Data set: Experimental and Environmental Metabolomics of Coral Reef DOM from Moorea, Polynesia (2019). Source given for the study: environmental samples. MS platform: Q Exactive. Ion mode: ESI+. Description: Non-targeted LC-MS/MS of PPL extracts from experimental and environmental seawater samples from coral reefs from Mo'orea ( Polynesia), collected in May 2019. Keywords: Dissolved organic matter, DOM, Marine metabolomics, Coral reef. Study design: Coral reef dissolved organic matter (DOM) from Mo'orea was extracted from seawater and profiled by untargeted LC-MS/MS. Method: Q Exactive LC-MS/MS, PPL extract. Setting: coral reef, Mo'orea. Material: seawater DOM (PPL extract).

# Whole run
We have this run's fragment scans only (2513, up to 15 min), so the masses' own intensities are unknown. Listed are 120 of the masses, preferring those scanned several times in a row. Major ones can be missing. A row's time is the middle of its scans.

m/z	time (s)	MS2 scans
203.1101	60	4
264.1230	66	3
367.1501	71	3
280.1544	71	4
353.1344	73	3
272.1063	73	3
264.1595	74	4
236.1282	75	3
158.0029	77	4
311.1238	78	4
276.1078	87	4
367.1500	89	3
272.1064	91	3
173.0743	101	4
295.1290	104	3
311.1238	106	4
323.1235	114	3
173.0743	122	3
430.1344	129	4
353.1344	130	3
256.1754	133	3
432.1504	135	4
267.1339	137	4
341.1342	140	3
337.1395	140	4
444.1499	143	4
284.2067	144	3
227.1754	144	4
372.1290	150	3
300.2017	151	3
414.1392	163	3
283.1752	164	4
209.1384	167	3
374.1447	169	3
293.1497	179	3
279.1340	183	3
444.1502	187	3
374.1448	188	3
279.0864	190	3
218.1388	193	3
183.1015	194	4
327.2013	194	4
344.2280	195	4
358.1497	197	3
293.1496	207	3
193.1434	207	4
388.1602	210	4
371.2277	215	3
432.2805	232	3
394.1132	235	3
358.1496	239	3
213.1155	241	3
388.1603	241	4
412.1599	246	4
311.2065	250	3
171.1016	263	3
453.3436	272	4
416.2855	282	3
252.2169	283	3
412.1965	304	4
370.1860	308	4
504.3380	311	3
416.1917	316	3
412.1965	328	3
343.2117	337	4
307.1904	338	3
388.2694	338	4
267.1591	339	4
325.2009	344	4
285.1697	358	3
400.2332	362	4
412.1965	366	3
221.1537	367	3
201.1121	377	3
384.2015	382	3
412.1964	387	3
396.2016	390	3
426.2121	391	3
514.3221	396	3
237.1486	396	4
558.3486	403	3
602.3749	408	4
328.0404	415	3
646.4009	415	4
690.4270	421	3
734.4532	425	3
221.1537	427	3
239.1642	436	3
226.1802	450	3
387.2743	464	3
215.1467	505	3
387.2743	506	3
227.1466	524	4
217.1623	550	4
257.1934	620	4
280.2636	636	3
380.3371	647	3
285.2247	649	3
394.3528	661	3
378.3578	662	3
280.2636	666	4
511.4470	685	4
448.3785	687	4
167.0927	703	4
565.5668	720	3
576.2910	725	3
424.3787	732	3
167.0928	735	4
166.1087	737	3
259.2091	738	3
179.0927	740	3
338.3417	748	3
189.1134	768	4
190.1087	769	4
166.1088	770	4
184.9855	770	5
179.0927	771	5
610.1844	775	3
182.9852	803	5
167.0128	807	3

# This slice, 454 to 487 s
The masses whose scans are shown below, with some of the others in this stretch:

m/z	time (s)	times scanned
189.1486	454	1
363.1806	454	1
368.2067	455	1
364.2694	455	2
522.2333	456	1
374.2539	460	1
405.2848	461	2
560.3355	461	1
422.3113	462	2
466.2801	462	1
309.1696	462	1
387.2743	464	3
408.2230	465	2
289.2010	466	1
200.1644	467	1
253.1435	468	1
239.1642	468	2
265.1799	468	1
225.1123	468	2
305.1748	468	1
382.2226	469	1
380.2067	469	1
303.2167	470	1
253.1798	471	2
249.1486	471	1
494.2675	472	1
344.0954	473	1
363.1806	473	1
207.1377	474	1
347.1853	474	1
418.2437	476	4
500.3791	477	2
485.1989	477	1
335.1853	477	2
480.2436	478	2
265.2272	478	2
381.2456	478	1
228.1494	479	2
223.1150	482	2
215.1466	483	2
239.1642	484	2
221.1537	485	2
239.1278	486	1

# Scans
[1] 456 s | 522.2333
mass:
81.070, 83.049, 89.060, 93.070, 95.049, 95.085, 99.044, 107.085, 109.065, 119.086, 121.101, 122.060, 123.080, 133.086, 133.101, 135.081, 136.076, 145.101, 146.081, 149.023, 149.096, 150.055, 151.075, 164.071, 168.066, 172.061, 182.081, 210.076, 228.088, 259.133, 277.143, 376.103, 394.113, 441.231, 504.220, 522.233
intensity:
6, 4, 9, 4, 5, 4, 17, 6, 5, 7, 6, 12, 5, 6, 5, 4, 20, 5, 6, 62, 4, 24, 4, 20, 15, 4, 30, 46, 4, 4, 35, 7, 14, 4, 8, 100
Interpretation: Tentative composition C26H36NO10+.
Annotated peaks: 522.233: precursor | 394.113: C18H20NO9+ (C8H16O lost) | 376.103: C18H18NO8+ (C8H18O2 lost) | 277.143: C16H21O4+ | 259.133: C16H19O3+ | 228.088: C10H14NO5+ | 210.076: C10H12NO4+ | 182.081: C9H12NO3+ | 172.061: C7H10NO4+ | 168.066: C8H10NO3+ | 164.071: C9H10NO2+ | 151.075: C9H11O2+ | 150.055: C8H8NO2+ | 149.096: C10H13O+ | 149.023: C8H5O3+ | 146.081: C6H12NO3+ | 145.101: C11H13+ | 136.076: C8H10NO+ | 135.081: C9H11O+ | 133.101: C10H13+ | 133.086: C6H13O3+ | 123.080: C8H11O+ | 122.060: C7H8NO+ | 121.101: C9H13+ | 119.086: C9H11+ | 109.065: C7H9O+ | 107.085: C8H11+ | 99.044: C5H7O2+ | 95.085: C7H11+ | 95.049: C6H7O+ | 93.070: C7H9+ | 89.060: C4H9O2+ | 83.049: C5H7O+ | 81.070: C6H9+

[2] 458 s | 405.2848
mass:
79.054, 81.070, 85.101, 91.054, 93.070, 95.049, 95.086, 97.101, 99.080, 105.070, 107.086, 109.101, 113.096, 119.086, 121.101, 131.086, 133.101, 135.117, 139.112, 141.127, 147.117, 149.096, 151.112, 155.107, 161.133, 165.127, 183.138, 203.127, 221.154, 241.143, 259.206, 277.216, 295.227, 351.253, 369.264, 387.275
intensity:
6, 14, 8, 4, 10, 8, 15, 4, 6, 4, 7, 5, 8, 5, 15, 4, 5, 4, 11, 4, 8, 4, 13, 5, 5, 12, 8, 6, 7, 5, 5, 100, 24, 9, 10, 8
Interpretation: A weak lead: MG 18:1;O3, C21H40O7, [M+H]+.
Annotated peaks: 387.275: C21H39O6+ (H2O lost) | 369.264: C21H37O5+ (2 H2O lost) | 351.253: C21H35O4+ (3 H2O lost) | 295.227: C18H31O3+ | 277.216: C18H29O2+ | 259.206: C18H27O+ | 221.154: C14H21O2+ | 203.127: C10H19O4+ | 183.138: C11H19O2+ | 165.127: C11H17O+ | 161.133: C12H17+ | 155.107: C9H15O2+ | 151.112: C10H15O+ | 149.096: C10H13O+ | 147.117: C11H15+ | 139.112: C9H15O+ | 135.117: C10H15+ | 133.101: C10H13+ | 121.101: C9H13+ | 119.086: C9H11+ | 113.096: C7H13O+ | 109.101: C8H13+ | 107.086: C8H11+ | 105.070: C8H9+ | 99.080: C6H11O+ | 95.086: C7H11+ | 95.049: C6H7O+ | 93.070: C7H9+ | 85.101: C6H13+ | 81.070: C6H9+ | 79.054: C6H7+

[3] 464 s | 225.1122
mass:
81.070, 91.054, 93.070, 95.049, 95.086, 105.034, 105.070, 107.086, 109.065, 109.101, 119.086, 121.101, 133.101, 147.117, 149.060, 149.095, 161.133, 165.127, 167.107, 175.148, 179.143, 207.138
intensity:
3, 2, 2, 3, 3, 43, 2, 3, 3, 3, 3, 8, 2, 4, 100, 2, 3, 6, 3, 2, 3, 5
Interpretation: Ion C12H17O4+, likely [M+H]+ of C12H16O4; structure open. Class: Benzene and substituted derivatives.
Annotated peaks: 149.060: C9H9O2+ (C3H8O2 lost) | 121.101: C9H13+ (C3H4O4 lost) | 105.034: C7H5O+ (C5H12O3 lost)
Candidates for C12H16O4 [M+H]+, with the chance of each: 2-(2-methoxyethoxy)ethyl benzoate, COCCOCCOC(=O)c1ccccc1, p=0.48 | none of these, p=0.52

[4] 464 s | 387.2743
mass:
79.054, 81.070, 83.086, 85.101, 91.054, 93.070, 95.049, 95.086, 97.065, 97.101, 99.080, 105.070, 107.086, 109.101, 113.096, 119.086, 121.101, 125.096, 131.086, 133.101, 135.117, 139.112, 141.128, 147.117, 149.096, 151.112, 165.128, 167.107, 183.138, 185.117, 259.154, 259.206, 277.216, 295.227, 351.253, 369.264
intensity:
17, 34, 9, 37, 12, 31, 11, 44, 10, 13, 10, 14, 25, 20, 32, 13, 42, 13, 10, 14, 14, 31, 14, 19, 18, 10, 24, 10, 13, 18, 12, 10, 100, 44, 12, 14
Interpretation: Comes out with scan 2, and the two masses fit one molecule, C21H40O7, as [M+H]+ there and [M+H-H2O]+ here. That would make the ion C21H39O6+.
Annotated peaks: 369.264: C21H37O5+ (H2O lost) | 351.253: C21H35O4+ (2 H2O lost) | 295.227: C18H31O3+ (C3H8O3 lost) | 277.216: C18H29O2+ | 259.206: C18H27O+ | 259.154: C13H23O5+ (C8H16O lost) | 185.117: C10H17O3+ | 183.138: C11H19O2+ | 167.107: C10H15O2+ | 165.128: C11H17O+ | 151.112: C10H15O+ | 149.096: C10H13O+ | 147.117: C11H15+ | 141.128: C9H17O+ | 139.112: C9H15O+ | 135.117: C10H15+ | 133.101: C10H13+ | 131.086: C10H11+ | 125.096: C8H13O+ | 121.101: C9H13+ | 119.086: C9H11+ | 113.096: C7H13O+ | 109.101: C8H13+ | 107.086: C8H11+ | 105.070: C8H9+ | 99.080: C6H11O+ | 97.101: C7H13+ | 97.065: C6H9O+ | 95.086: C7H11+ | 95.049: C6H7O+ | 93.070: C7H9+ | 91.054: C7H7+ | 85.101: C6H13+ | 83.086: C6H11+ | 81.070: C6H9+ | 79.054: C6H7+

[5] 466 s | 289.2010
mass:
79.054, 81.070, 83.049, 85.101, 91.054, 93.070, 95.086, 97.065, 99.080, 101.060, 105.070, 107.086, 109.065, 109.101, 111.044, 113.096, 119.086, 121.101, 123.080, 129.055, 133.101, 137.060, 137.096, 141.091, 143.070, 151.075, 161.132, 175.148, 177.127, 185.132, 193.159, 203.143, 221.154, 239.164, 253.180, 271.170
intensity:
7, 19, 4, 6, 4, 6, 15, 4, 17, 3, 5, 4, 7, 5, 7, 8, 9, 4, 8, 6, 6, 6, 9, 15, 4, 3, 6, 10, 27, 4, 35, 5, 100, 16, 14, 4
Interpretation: Ion C15H29O5+, likely [M+H]+ of C15H28O5; structure open.
Annotated peaks: 253.180: C15H25O3+ (2 H2O lost) | 239.164: C14H23O3+ | 221.154: C14H21O2+ | 203.143: C14H19O+ | 193.159: C13H21O+ | 177.127: C12H17O+ | 175.148: C13H19+ | 161.132: C12H17+ | 143.070: C7H11O3+ (C8H18O2 lost) | 141.091: C8H13O2+ (C7H16O3 lost) | 137.096: C9H13O+ | 137.060: C8H9O2+ | 133.101: C10H13+ | 129.055: C6H9O3+ (C9H20O2 lost) | 123.080: C8H11O+ | 121.101: C9H13+ | 119.086: C9H11+ | 113.096: C7H13O+ (C8H16O4 lost) | 111.044: C6H7O2+ | 109.101: C8H13+ (C7H16O5 lost) | 109.065: C7H9O+ | 105.070: C8H9+ | 99.080: C6H11O+ (C9H18O4 lost) | 97.065: C6H9O+ (C9H20O4 lost) | 95.086: C7H11+ (C8H18O5 lost) | 93.070: C7H9+ | 91.054: C7H7+ | 85.101: C6H13+ | 81.070: C6H9+ | 79.054: C6H7+

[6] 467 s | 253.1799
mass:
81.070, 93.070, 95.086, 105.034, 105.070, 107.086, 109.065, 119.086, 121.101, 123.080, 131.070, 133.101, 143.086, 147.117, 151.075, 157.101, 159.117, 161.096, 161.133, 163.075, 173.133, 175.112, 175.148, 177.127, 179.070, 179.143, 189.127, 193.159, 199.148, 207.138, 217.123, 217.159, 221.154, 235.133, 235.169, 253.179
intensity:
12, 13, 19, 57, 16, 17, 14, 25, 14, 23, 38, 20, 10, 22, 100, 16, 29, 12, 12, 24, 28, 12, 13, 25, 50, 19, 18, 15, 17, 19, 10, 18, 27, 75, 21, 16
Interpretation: Ion C15H25O3+, likely [M+H]+ of C15H24O3; structure open.
Annotated peaks: 253.179: precursor | 235.169: C15H23O2+ (H2O lost) | 221.154: C14H21O2+ (CH4O lost) | 217.159: C15H21O+ (2 H2O lost) | 207.138: C13H19O2+ (C2H6O lost) | 199.148: C15H19+ (3 H2O lost) | 193.159: C13H21O+ (C2H4O2 lost) | 189.127: C13H17O+ | 179.143: C12H19O+ (C3H6O2 lost) | 177.127: C12H17O+ (C3H8O2 lost) | 175.148: C13H19+ (C2H6O3 lost) | 175.112: C12H15O+ | 173.133: C13H17+ | 161.133: C12H17+ (C3H8O3 lost) | 159.117: C12H15+ | 157.101: C12H13+ | 151.075: C9H11O2+ (C6H14O lost) | 147.117: C11H15+ (C4H10O3 lost) | 133.101: C10H13+ (C5H12O3 lost) | 131.070: C6H11O3+ (C9H14 lost) | 123.080: C8H11O+ (C7H14O2 lost) | 121.101: C9H13+ (C6H12O3 lost) | 119.086: C9H11+ (C6H14O3 lost) | 109.065: C7H9O+ (C8H16O2 lost) | 107.086: C8H11+ (C7H14O3 lost) | 105.070: C8H9+ (C7H16O3 lost) | 105.034: C7H5O+ | 95.086: C7H11+ (C8H14O3 lost) | 93.070: C7H9+ (C8H16O3 lost) | 81.070: C6H9+ (C9H16O3 lost)

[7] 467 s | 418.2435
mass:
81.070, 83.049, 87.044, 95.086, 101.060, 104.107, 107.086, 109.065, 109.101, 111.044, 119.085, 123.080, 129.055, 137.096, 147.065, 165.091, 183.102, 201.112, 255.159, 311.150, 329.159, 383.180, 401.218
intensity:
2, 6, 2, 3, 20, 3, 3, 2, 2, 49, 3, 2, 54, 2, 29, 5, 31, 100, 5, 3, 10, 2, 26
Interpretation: Ion formula C20H36NO8+; adduct and structure open.
Annotated peaks: 401.218: C20H33O8+ (NH3 lost) | 329.159: C16H25O7+ (C4H11NO lost) | 255.159: C14H23O4+ (C6H13NO4 lost) | 201.112: C10H17O4+ | 183.102: C10H15O3+ | 165.091: C10H13O2+ | 147.065: C6H11O4+ | 129.055: C6H9O3+ | 111.044: C6H7O2+ | 101.060: C5H9O2+ | 83.049: C5H7O+

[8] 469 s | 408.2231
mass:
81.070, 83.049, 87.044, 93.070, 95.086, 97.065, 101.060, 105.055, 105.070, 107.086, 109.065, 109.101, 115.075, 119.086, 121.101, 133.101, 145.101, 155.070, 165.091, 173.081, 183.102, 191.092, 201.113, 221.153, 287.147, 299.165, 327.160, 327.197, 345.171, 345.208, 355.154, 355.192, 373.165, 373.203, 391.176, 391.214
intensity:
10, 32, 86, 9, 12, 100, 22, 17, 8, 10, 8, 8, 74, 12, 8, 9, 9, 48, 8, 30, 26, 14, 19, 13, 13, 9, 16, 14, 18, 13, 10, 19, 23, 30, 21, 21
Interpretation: Ion C18H34NO9+, likely [M+NH4]+ of C18H30O9; structure open.
Annotated peaks: 221.153: C14H21O2+ | 201.113: C10H17O4+ | 191.092: C8H15O5+ | 183.102: C10H15O3+ | 173.081: C8H13O4+ | 165.091: C10H13O2+ | 155.070: C8H11O3+ | 145.101: C11H13+ | 133.101: C10H13+ | 121.101: C9H13+ | 119.086: C9H11+ | 115.075: C6H11O2+ | 109.101: C8H13+ | 109.065: C7H9O+ | 107.086: C8H11+ | 105.070: C8H9+ | 105.055: C4H9O3+ | 101.060: C5H9O2+ | 97.065: C6H9O+ | 95.086: C7H11+ | 93.070: C7H9+ | 87.044: C4H7O2+ | 83.049: C5H7O+ | 81.070: C6H9+

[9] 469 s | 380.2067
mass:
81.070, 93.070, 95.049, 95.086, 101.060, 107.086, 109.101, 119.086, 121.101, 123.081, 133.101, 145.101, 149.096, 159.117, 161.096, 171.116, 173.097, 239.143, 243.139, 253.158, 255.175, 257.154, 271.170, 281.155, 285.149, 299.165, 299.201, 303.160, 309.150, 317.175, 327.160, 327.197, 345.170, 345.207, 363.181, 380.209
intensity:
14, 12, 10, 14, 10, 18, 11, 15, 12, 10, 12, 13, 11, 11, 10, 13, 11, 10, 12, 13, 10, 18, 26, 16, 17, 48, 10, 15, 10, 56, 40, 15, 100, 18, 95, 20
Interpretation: Ion C20H30NO6+, likely [M+NH4]+ of C20H26O6; structure open.
Annotated peaks: 380.209: precursor | 363.181: C20H27O6+ (NH3 lost) | 345.170: C20H25O5+ (H2O + NH3 lost) | 327.160: C20H23O4+ (2 H2O + NH3 lost) | 317.175: C19H25O4+ (CH5NO2 lost) | 309.150: C20H21O3+ | 303.160: C18H23O4+ (C2H7NO2 lost) | 299.165: C19H23O3+ | 285.149: C18H21O3+ | 281.155: C19H21O2+ | 271.170: C18H23O2+ (C2H7NO4 lost) | 257.154: C17H21O2+ (C3H9NO4 lost) | 255.175: C18H23O+ (C2H7NO5 lost) | 243.139: C16H19O2+ (C4H11NO4 lost) | 239.143: C17H19O+ | 173.097: C12H13O+ | 171.116: C13H15+ | 161.096: C11H13O+ | 159.117: C12H15+ | 149.096: C10H13O+ | 145.101: C11H13+ | 133.101: C10H13+ | 123.081: C8H11O+ | 121.101: C9H13+ | 119.086: C9H11+ | 109.101: C8H13+ | 107.086: C8H11+ | 101.060: C5H9O2+ | 95.086: C7H11+ | 95.049: C6H7O+ | 93.070: C7H9+ | 81.070: C6H9+

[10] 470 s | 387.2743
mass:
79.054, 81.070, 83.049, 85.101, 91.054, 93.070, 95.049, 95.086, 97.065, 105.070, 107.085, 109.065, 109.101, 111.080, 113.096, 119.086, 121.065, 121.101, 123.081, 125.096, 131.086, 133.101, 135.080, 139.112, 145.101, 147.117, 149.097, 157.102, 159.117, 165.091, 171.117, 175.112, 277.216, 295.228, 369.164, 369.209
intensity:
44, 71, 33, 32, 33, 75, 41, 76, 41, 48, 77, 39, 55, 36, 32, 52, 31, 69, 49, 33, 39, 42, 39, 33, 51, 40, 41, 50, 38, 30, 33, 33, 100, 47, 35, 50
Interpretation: Appears at about the same time as scan 2, and the two masses fit one molecule, C21H40O7, as [M+H]+ there and [M+H-H2O]+ here. That would make the ion C21H39O6+.
Annotated peaks: 277.216: C18H29O2+ | 175.112: C12H15O+ | 171.117: C13H15+ | 165.091: C10H13O2+ | 159.117: C12H15+ | 157.102: C12H13+ | 149.097: C10H13O+ | 147.117: C11H15+ | 145.101: C11H13+ | 139.112: C9H15O+ | 135.080: C9H11O+ | 133.101: C10H13+ | 131.086: C10H11+ | 125.096: C8H13O+ | 123.081: C8H11O+ | 121.101: C9H13+ | 121.065: C8H9O+ | 119.086: C9H11+ | 113.096: C7H13O+ | 111.080: C7H11O+ | 109.101: C8H13+ | 109.065: C7H9O+ | 107.085: C8H11+ | 105.070: C8H9+ | 97.065: C6H9O+ | 95.086: C7H11+ | 95.049: C6H7O+ | 93.070: C7H9+ | 91.054: C7H7+ | 85.101: C6H13+ | 83.049: C5H7O+ | 81.070: C6H9+ | 79.054: C6H7+

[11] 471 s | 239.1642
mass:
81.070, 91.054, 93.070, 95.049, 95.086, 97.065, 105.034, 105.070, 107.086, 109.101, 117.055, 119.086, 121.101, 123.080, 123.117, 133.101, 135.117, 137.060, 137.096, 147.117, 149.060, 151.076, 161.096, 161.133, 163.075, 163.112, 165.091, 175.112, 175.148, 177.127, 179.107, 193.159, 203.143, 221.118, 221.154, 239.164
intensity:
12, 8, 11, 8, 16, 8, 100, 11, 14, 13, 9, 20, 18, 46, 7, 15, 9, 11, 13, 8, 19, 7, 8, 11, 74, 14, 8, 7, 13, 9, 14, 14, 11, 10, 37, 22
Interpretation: Ion formula C14H23O3+; adduct and structure open.
Annotated peaks: 239.164: precursor | 221.154: C14H21O2+ (H2O lost) | 203.143: C14H19O+ (2 H2O lost) | 193.159: C13H21O+ (CH2O2 lost) | 179.107: C11H15O2+ (C3H8O lost) | 177.127: C12H17O+ (C2H6O2 lost) | 175.148: C13H19+ (CH2O2 + H2O lost) | 175.112: C12H15O+ | 165.091: C10H13O2+ (C4H10O lost) | 163.112: C11H15O+ (C3H8O2 lost) | 161.133: C12H17+ (C2H6O3 lost) | 161.096: C11H13O+ | 151.076: C9H11O2+ (C5H12O lost) | 147.117: C11H15+ (C3H8O3 lost) | 137.096: C9H13O+ (C5H10O2 lost) | 137.060: C8H9O2+ (C6H14O lost) | 135.117: C10H15+ (C4H8O3 lost) | 133.101: C10H13+ (C4H10O3 lost) | 123.117: C9H15+ (C5H8O3 lost) | 123.080: C8H11O+ (C6H12O2 lost) | 121.101: C9H13+ (C5H10O3 lost) | 119.086: C9H11+ (C5H12O3 lost) | 117.055: C5H9O3+ (C9H14 lost) | 109.101: C8H13+ (C6H10O3 lost) | 107.086: C8H11+ (C6H12O3 lost) | 105.070: C8H9+ (C6H14O3 lost) | 105.034: C7H5O+ | 97.065: C6H9O+ (C8H14O2 lost) | 95.086: C7H11+ (C7H12O3 lost) | 95.049: C6H7O+ (C8H16O2 lost) | 93.070: C7H9+ (C7H14O3 lost) | 91.054: C7H7+ (C7H16O3 lost) | 81.070: C6H9+ (C8H14O3 lost)

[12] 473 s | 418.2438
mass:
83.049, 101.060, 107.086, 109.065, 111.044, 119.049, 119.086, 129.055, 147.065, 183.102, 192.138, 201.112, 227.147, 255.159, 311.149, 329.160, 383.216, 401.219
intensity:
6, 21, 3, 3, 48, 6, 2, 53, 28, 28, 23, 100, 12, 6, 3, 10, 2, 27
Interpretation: Ion formula C20H36NO8+; adduct and structure open.
Annotated peaks: 329.160: C16H25O7+ (C4H11NO lost) | 255.159: C14H23O4+ (C6H13NO4 lost) | 201.112: C10H17O4+ | 192.138: C12H18NO+ | 183.102: C10H15O3+ | 147.065: C6H11O4+ | 129.055: C6H9O3+ | 119.049: C8H7O+ | 111.044: C6H7O2+ | 101.060: C5H9O2+ | 83.049: C5H7O+

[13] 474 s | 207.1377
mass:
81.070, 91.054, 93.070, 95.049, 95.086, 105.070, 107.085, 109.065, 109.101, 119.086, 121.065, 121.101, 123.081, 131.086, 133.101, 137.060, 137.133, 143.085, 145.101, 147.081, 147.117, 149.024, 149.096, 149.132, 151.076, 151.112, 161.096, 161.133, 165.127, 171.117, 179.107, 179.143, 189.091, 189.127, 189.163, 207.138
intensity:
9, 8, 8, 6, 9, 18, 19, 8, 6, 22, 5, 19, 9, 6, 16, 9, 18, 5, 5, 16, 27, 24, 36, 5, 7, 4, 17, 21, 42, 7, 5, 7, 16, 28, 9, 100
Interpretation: Ion formula C13H19O2+; adduct and structure open.
Annotated peaks: 207.138: precursor | 189.127: C13H17O+ (H2O lost) | 179.143: C12H19O+ (CO lost) | 179.107: C11H15O2+ (C2H4 lost) | 171.117: C13H15+ (2 H2O lost) | 165.127: C11H17O+ (C2H2O lost) | 161.133: C12H17+ (CH2O2 lost) | 161.096: C11H13O+ (C2H6O lost) | 151.112: C10H15O+ (C3H4O lost) | 151.076: C9H11O2+ (C4H8 lost) | 149.132: C11H17+ (C2H2O2 lost) | 149.096: C10H13O+ (C3H6O lost) | 147.117: C11H15+ (C2H4O2 lost) | 147.081: C10H11O+ (C3H8O lost) | 145.101: C11H13+ (C2H6O2 lost) | 143.085: C11H11+ | 137.133: C10H17+ (C3H2O2 lost) | 137.060: C8H9O2+ (C5H10 lost) | 133.101: C10H13+ (C3H6O2 lost) | 131.086: C10H11+ (C3H8O2 lost) | 123.081: C8H11O+ (C5H8O lost) | 121.101: C9H13+ (C4H6O2 lost) | 121.065: C8H9O+ (C5H10O lost) | 119.086: C9H11+ (C4H8O2 lost) | 109.101: C8H13+ (C5H6O2 lost) | 109.065: C7H9O+ (C6H10O lost) | 107.085: C8H11+ (C5H8O2 lost) | 105.070: C8H9+ (C5H10O2 lost) | 95.086: C7H11+ (C6H8O2 lost) | 95.049: C6H7O+ (C7H12O lost) | 93.070: C7H9+ (C6H10O2 lost) | 91.054: C7H7+ (C6H12O2 lost) | 81.070: C6H9+ (C7H10O2 lost)

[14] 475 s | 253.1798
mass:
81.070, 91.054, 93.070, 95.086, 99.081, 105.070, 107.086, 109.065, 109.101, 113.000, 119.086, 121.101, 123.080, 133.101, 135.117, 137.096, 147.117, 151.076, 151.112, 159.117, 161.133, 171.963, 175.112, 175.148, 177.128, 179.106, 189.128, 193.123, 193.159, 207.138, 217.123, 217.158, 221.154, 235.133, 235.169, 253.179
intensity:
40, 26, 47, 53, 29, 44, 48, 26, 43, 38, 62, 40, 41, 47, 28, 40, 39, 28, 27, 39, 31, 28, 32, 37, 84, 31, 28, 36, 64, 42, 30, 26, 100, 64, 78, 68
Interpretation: Ion C15H25O3+, likely [M+H]+ of C15H24O3; structure open.
Annotated peaks: 253.179: precursor | 235.169: C15H23O2+ (H2O lost) | 221.154: C14H21O2+ (CH4O lost) | 217.158: C15H21O+ (2 H2O lost) | 207.138: C13H19O2+ (C2H6O lost) | 193.159: C13H21O+ (C2H4O2 lost) | 193.123: C12H17O2+ (C3H8O lost) | 189.128: C13H17O+ | 179.106: C11H15O2+ (C4H10O lost) | 177.128: C12H17O+ (C3H8O2 lost) | 175.148: C13H19+ (C2H6O3 lost) | 175.112: C12H15O+ | 161.133: C12H17+ (C3H8O3 lost) | 159.117: C12H15+ | 151.112: C10H15O+ (C5H10O2 lost) | 151.076: C9H11O2+ (C6H14O lost) | 147.117: C11H15+ (C4H10O3 lost) | 137.096: C9H13O+ (C6H12O2 lost) | 135.117: C10H15+ (C5H10O3 lost) | 133.101: C10H13+ (C5H12O3 lost) | 123.080: C8H11O+ (C7H14O2 lost) | 121.101: C9H13+ (C6H12O3 lost) | 119.086: C9H11+ (C6H14O3 lost) | 109.101: C8H13+ (C7H12O3 lost) | 109.065: C7H9O+ (C8H16O2 lost) | 107.086: C8H11+ (C7H14O3 lost) | 105.070: C8H9+ (C7H16O3 lost) | 99.081: C6H11O+ (C9H14O2 lost) | 95.086: C7H11+ (C8H14O3 lost) | 93.070: C7H9+ (C8H16O3 lost) | 91.054: C7H7+ (C8H18O3 lost) | 81.070: C6H9+ (C9H16O3 lost)

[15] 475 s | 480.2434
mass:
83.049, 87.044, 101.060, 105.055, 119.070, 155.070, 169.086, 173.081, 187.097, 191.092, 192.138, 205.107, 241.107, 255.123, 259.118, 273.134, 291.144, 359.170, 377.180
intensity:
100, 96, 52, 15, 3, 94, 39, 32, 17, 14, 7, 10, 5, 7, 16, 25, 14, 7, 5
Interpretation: Ion C21H38NO11+, likely [M+NH4]+ of C21H34O11; structure open. Class: Carboxylic acids and derivatives.
Annotated peaks: 377.180: C17H29O9+ (C4H9NO2 lost) | 359.170: C17H27O8+ (C4H11NO3 lost) | 291.144: C13H23O7+ (C8H15NO4 lost) | 273.134: C13H21O6+ | 259.118: C12H19O6+ | 255.123: C13H19O5+ | 241.107: C12H17O5+ | 205.107: C9H17O5+ | 192.138: C12H18NO+ | 191.092: C8H15O5+ | 187.097: C9H15O4+ | 173.081: C8H13O4+ | 169.086: C9H13O3+ | 155.070: C8H11O3+ | 105.055: C4H9O3+ | 101.060: C5H9O2+ | 87.044: C4H7O2+ | 83.049: C5H7O+

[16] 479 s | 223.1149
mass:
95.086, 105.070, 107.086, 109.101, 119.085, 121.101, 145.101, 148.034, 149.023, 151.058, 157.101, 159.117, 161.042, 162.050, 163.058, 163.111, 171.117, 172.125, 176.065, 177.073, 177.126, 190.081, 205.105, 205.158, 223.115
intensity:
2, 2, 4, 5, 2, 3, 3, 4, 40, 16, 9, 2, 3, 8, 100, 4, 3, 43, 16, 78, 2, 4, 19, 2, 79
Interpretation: Ion C13H19OS+, likely [M+H]+ of C13H18OS; structure open. Class: Thiophenols.
Annotated peaks: 223.115: precursor | 205.105: C13H17S+ (H2O lost) | 177.073: C11H13S+ (C2H6O lost) | 176.065: C11H12S+• | 172.125: C13H16+• | 163.111: C11H15O+ (C2H4S lost) | 163.058: C10H11S+ (C3H8O lost) | 157.101: C12H13+ | 151.058: C9H11S+ (C4H8O lost) | 109.101: C8H13+ (C5H6OS lost) | 107.086: C8H11+ (C5H8OS lost)

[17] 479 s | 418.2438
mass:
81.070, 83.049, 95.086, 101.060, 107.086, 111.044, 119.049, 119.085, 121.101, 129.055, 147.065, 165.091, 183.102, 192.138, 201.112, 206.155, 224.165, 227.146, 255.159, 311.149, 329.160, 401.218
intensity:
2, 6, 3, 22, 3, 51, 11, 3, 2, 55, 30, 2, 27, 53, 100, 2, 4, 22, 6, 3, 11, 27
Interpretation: Ion formula C20H36NO8+; adduct and structure open.
Annotated peaks: 401.218: C20H33O8+ (NH3 lost) | 329.160: C16H25O7+ (C4H11NO lost) | 255.159: C14H23O4+ (C6H13NO4 lost) | 224.165: C13H22NO2+ (C7H14O6 lost) | 201.112: C10H17O4+ | 192.138: C12H18NO+ | 183.102: C10H15O3+ | 147.065: C6H11O4+ | 129.055: C6H9O3+ | 119.049: C8H7O+ | 111.044: C6H7O2+ | 101.060: C5H9O2+ | 83.049: C5H7O+

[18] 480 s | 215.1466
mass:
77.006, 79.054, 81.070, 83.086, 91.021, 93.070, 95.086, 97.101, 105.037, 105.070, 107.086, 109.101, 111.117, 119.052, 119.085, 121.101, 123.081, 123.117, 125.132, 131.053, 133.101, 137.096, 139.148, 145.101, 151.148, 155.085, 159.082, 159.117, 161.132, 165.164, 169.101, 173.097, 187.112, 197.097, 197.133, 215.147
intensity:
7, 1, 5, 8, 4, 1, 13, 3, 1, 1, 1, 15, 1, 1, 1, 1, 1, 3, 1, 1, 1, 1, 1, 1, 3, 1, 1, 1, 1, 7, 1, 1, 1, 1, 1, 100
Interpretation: Ion C12H23OS+, likely [M+H]+ of C12H22OS; structure open.
Annotated peaks: 215.147: precursor | 165.164: C12H21+ (H2OS lost) | 161.132: C12H17+ | 151.148: C11H19+ (CH4OS lost) | 139.148: C10H19+ (C2H4OS lost) | 137.096: C9H13O+ | 133.101: C10H13+ | 131.053: C6H11OS+ (C6H12 lost) | 125.132: C9H17+ (C3H6OS lost) | 123.117: C9H15+ (C3H8OS lost) | 123.081: C8H11O+ | 121.101: C9H13+ | 119.052: C5H11OS+ (C7H12 lost) | 111.117: C8H15+ (C4H8OS lost) | 109.101: C8H13+ (C4H10OS lost) | 107.086: C8H11+ | 105.037: C4H9OS+ (C8H14 lost) | 97.101: C7H13+ (C5H10OS lost) | 95.086: C7H11+ (C5H12OS lost) | 93.070: C7H9+ | 91.021: C3H7OS+ (C9H16 lost) | 83.086: C6H11+ (C6H12OS lost) | 81.070: C6H9+ (C6H14OS lost) | 79.054: C6H7+ | 77.006: C2H5OS+ (C10H18 lost)

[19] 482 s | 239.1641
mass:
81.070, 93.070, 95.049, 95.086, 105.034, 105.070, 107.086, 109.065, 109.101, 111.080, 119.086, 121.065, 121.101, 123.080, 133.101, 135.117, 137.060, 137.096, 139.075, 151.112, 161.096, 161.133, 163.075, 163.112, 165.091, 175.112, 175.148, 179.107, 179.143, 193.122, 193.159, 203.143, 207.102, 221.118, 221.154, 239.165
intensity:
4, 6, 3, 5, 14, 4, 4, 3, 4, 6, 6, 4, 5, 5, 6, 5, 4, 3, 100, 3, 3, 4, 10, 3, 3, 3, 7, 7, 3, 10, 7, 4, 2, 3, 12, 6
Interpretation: Ion formula C14H23O3+; adduct and structure open.
Annotated peaks: 239.165: precursor | 221.154: C14H21O2+ (H2O lost) | 193.159: C13H21O+ (CH2O2 lost) | 193.122: C12H17O2+ (C2H6O lost) | 179.107: C11H15O2+ (C3H8O lost) | 175.148: C13H19+ (CH2O2 + H2O lost) | 139.075: C8H11O2+ (C6H12O lost) | 137.060: C8H9O2+ (C6H14O lost) | 135.117: C10H15+ (C4H8O3 lost) | 133.101: C10H13+ (C4H10O3 lost) | 123.080: C8H11O+ (C6H12O2 lost) | 121.101: C9H13+ (C5H10O3 lost) | 119.086: C9H11+ (C5H12O3 lost) | 111.080: C7H11O+ (C7H12O2 lost) | 105.034: C7H5O+ | 95.086: C7H11+ (C7H12O3 lost) | 93.070: C7H9+ (C7H14O3 lost) | 81.070: C6H9+ (C8H14O3 lost)

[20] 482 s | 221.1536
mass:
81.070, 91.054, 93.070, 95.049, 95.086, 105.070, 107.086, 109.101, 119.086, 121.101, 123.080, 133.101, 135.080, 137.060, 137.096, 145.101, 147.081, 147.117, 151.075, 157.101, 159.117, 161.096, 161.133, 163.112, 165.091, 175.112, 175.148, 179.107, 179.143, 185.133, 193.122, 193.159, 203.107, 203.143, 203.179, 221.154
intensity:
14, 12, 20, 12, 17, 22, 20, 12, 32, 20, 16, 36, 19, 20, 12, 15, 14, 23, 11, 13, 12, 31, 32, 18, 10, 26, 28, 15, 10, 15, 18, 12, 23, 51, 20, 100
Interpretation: Ion formula C14H21O2+; adduct and structure open.
Annotated peaks: 221.154: precursor | 203.143: C14H19O+ (H2O lost) | 193.159: C13H21O+ (CO lost) | 193.122: C12H17O2+ (C2H4 lost) | 185.133: C14H17+ (2 H2O lost) | 179.143: C12H19O+ (C2H2O lost) | 179.107: C11H15O2+ (C3H6 lost) | 175.148: C13H19+ (CH2O2 lost) | 175.112: C12H15O+ (C2H6O lost) | 165.091: C10H13O2+ (C4H8 lost) | 163.112: C11H15O+ (C3H6O lost) | 161.133: C12H17+ (C2H4O2 lost) | 161.096: C11H13O+ (C3H8O lost) | 159.117: C12H15+ (C2H6O2 lost) | 157.101: C12H13+ | 151.075: C9H11O2+ (C5H10 lost) | 147.117: C11H15+ (C3H6O2 lost) | 147.081: C10H11O+ (C4H10O lost) | 145.101: C11H13+ (C3H8O2 lost) | 137.096: C9H13O+ (C5H8O lost) | 137.060: C8H9O2+ (C6H12 lost) | 135.080: C9H11O+ (C5H10O lost) | 133.101: C10H13+ (C4H8O2 lost) | 123.080: C8H11O+ (C6H10O lost) | 121.101: C9H13+ (C5H8O2 lost) | 119.086: C9H11+ (C5H10O2 lost) | 109.101: C8H13+ (C6H8O2 lost) | 107.086: C8H11+ (C6H10O2 lost) | 105.070: C8H9+ (C6H12O2 lost) | 95.086: C7H11+ (C7H10O2 lost) | 95.049: C6H7O+ (C8H14O lost) | 93.070: C7H9+ (C7H12O2 lost) | 91.054: C7H7+ (C7H14O2 lost) | 81.070: C6H9+ (C8H12O2 lost)

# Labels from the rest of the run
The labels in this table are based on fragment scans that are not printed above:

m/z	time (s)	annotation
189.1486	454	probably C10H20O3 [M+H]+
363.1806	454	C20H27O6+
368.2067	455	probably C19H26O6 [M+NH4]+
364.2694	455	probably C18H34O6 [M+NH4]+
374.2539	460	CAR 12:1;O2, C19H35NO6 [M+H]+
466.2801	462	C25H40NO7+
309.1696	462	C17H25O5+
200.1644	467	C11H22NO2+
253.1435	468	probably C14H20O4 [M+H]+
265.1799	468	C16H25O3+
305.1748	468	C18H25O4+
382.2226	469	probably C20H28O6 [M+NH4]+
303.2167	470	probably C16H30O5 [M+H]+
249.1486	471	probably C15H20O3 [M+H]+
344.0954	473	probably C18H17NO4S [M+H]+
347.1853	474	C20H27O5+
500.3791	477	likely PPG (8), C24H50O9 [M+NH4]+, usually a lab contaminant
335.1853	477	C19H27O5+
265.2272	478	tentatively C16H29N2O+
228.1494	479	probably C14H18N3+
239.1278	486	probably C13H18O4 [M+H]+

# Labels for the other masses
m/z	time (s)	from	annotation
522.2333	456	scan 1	tentatively C26H36NO10+
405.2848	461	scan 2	tentatively MG 18:1;O3, C21H40O7 [M+H]+
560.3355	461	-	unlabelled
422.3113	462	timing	probably [M+NH4]+ of the molecule that gives 405.2848 (tentatively MG 18:1;O3)
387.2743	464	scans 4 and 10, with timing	probably [M+H-H2O]+ of the molecule that gives 405.2848 (tentatively MG 18:1;O3)
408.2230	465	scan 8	probably C18H30O9 [M+NH4]+
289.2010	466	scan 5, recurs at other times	probably C15H28O5 [M+H]+ (perhaps background, or a peak's tail)
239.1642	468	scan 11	C14H23O3+
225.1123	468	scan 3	probably C12H16O4 [M+H]+
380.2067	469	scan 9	probably C20H26O6 [M+NH4]+
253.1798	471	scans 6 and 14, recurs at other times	probably C15H24O3 [M+H]+ (perhaps background, or a peak's tail)
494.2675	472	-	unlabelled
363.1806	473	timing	probably [M+H]+ of the molecule that gives 380.2067 (C20H26O6)
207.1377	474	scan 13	C13H19O2+
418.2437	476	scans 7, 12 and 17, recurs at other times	C20H36NO8+ (perhaps background, or a peak's tail)
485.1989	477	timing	probably [M+Na]+ of the molecule that gives 480.2436 (C21H34O11)
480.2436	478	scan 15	probably C21H34O11 [M+NH4]+
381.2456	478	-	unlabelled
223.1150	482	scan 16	probably C13H18OS [M+H]+
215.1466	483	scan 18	probably C12H22OS [M+H]+
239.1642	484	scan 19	C14H23O3+
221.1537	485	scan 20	C14H21O2+

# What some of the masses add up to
- At 461 s, 3 masses probably come from one molecule, tentatively MG 18:1;O3 (C21H40O7): 405.2848 [M+H]+, 422.3113 [M+NH4]+ and 387.2743 [M+H-H2O]+.
- At 469 s, 2 masses probably come from one molecule, C20H26O6: 380.2067 [M+NH4]+ and 363.1806 [M+H]+.
- At 478 s, 2 masses probably come from one molecule, C21H34O11: 480.2436 [M+NH4]+ and 485.1989 [M+Na]+.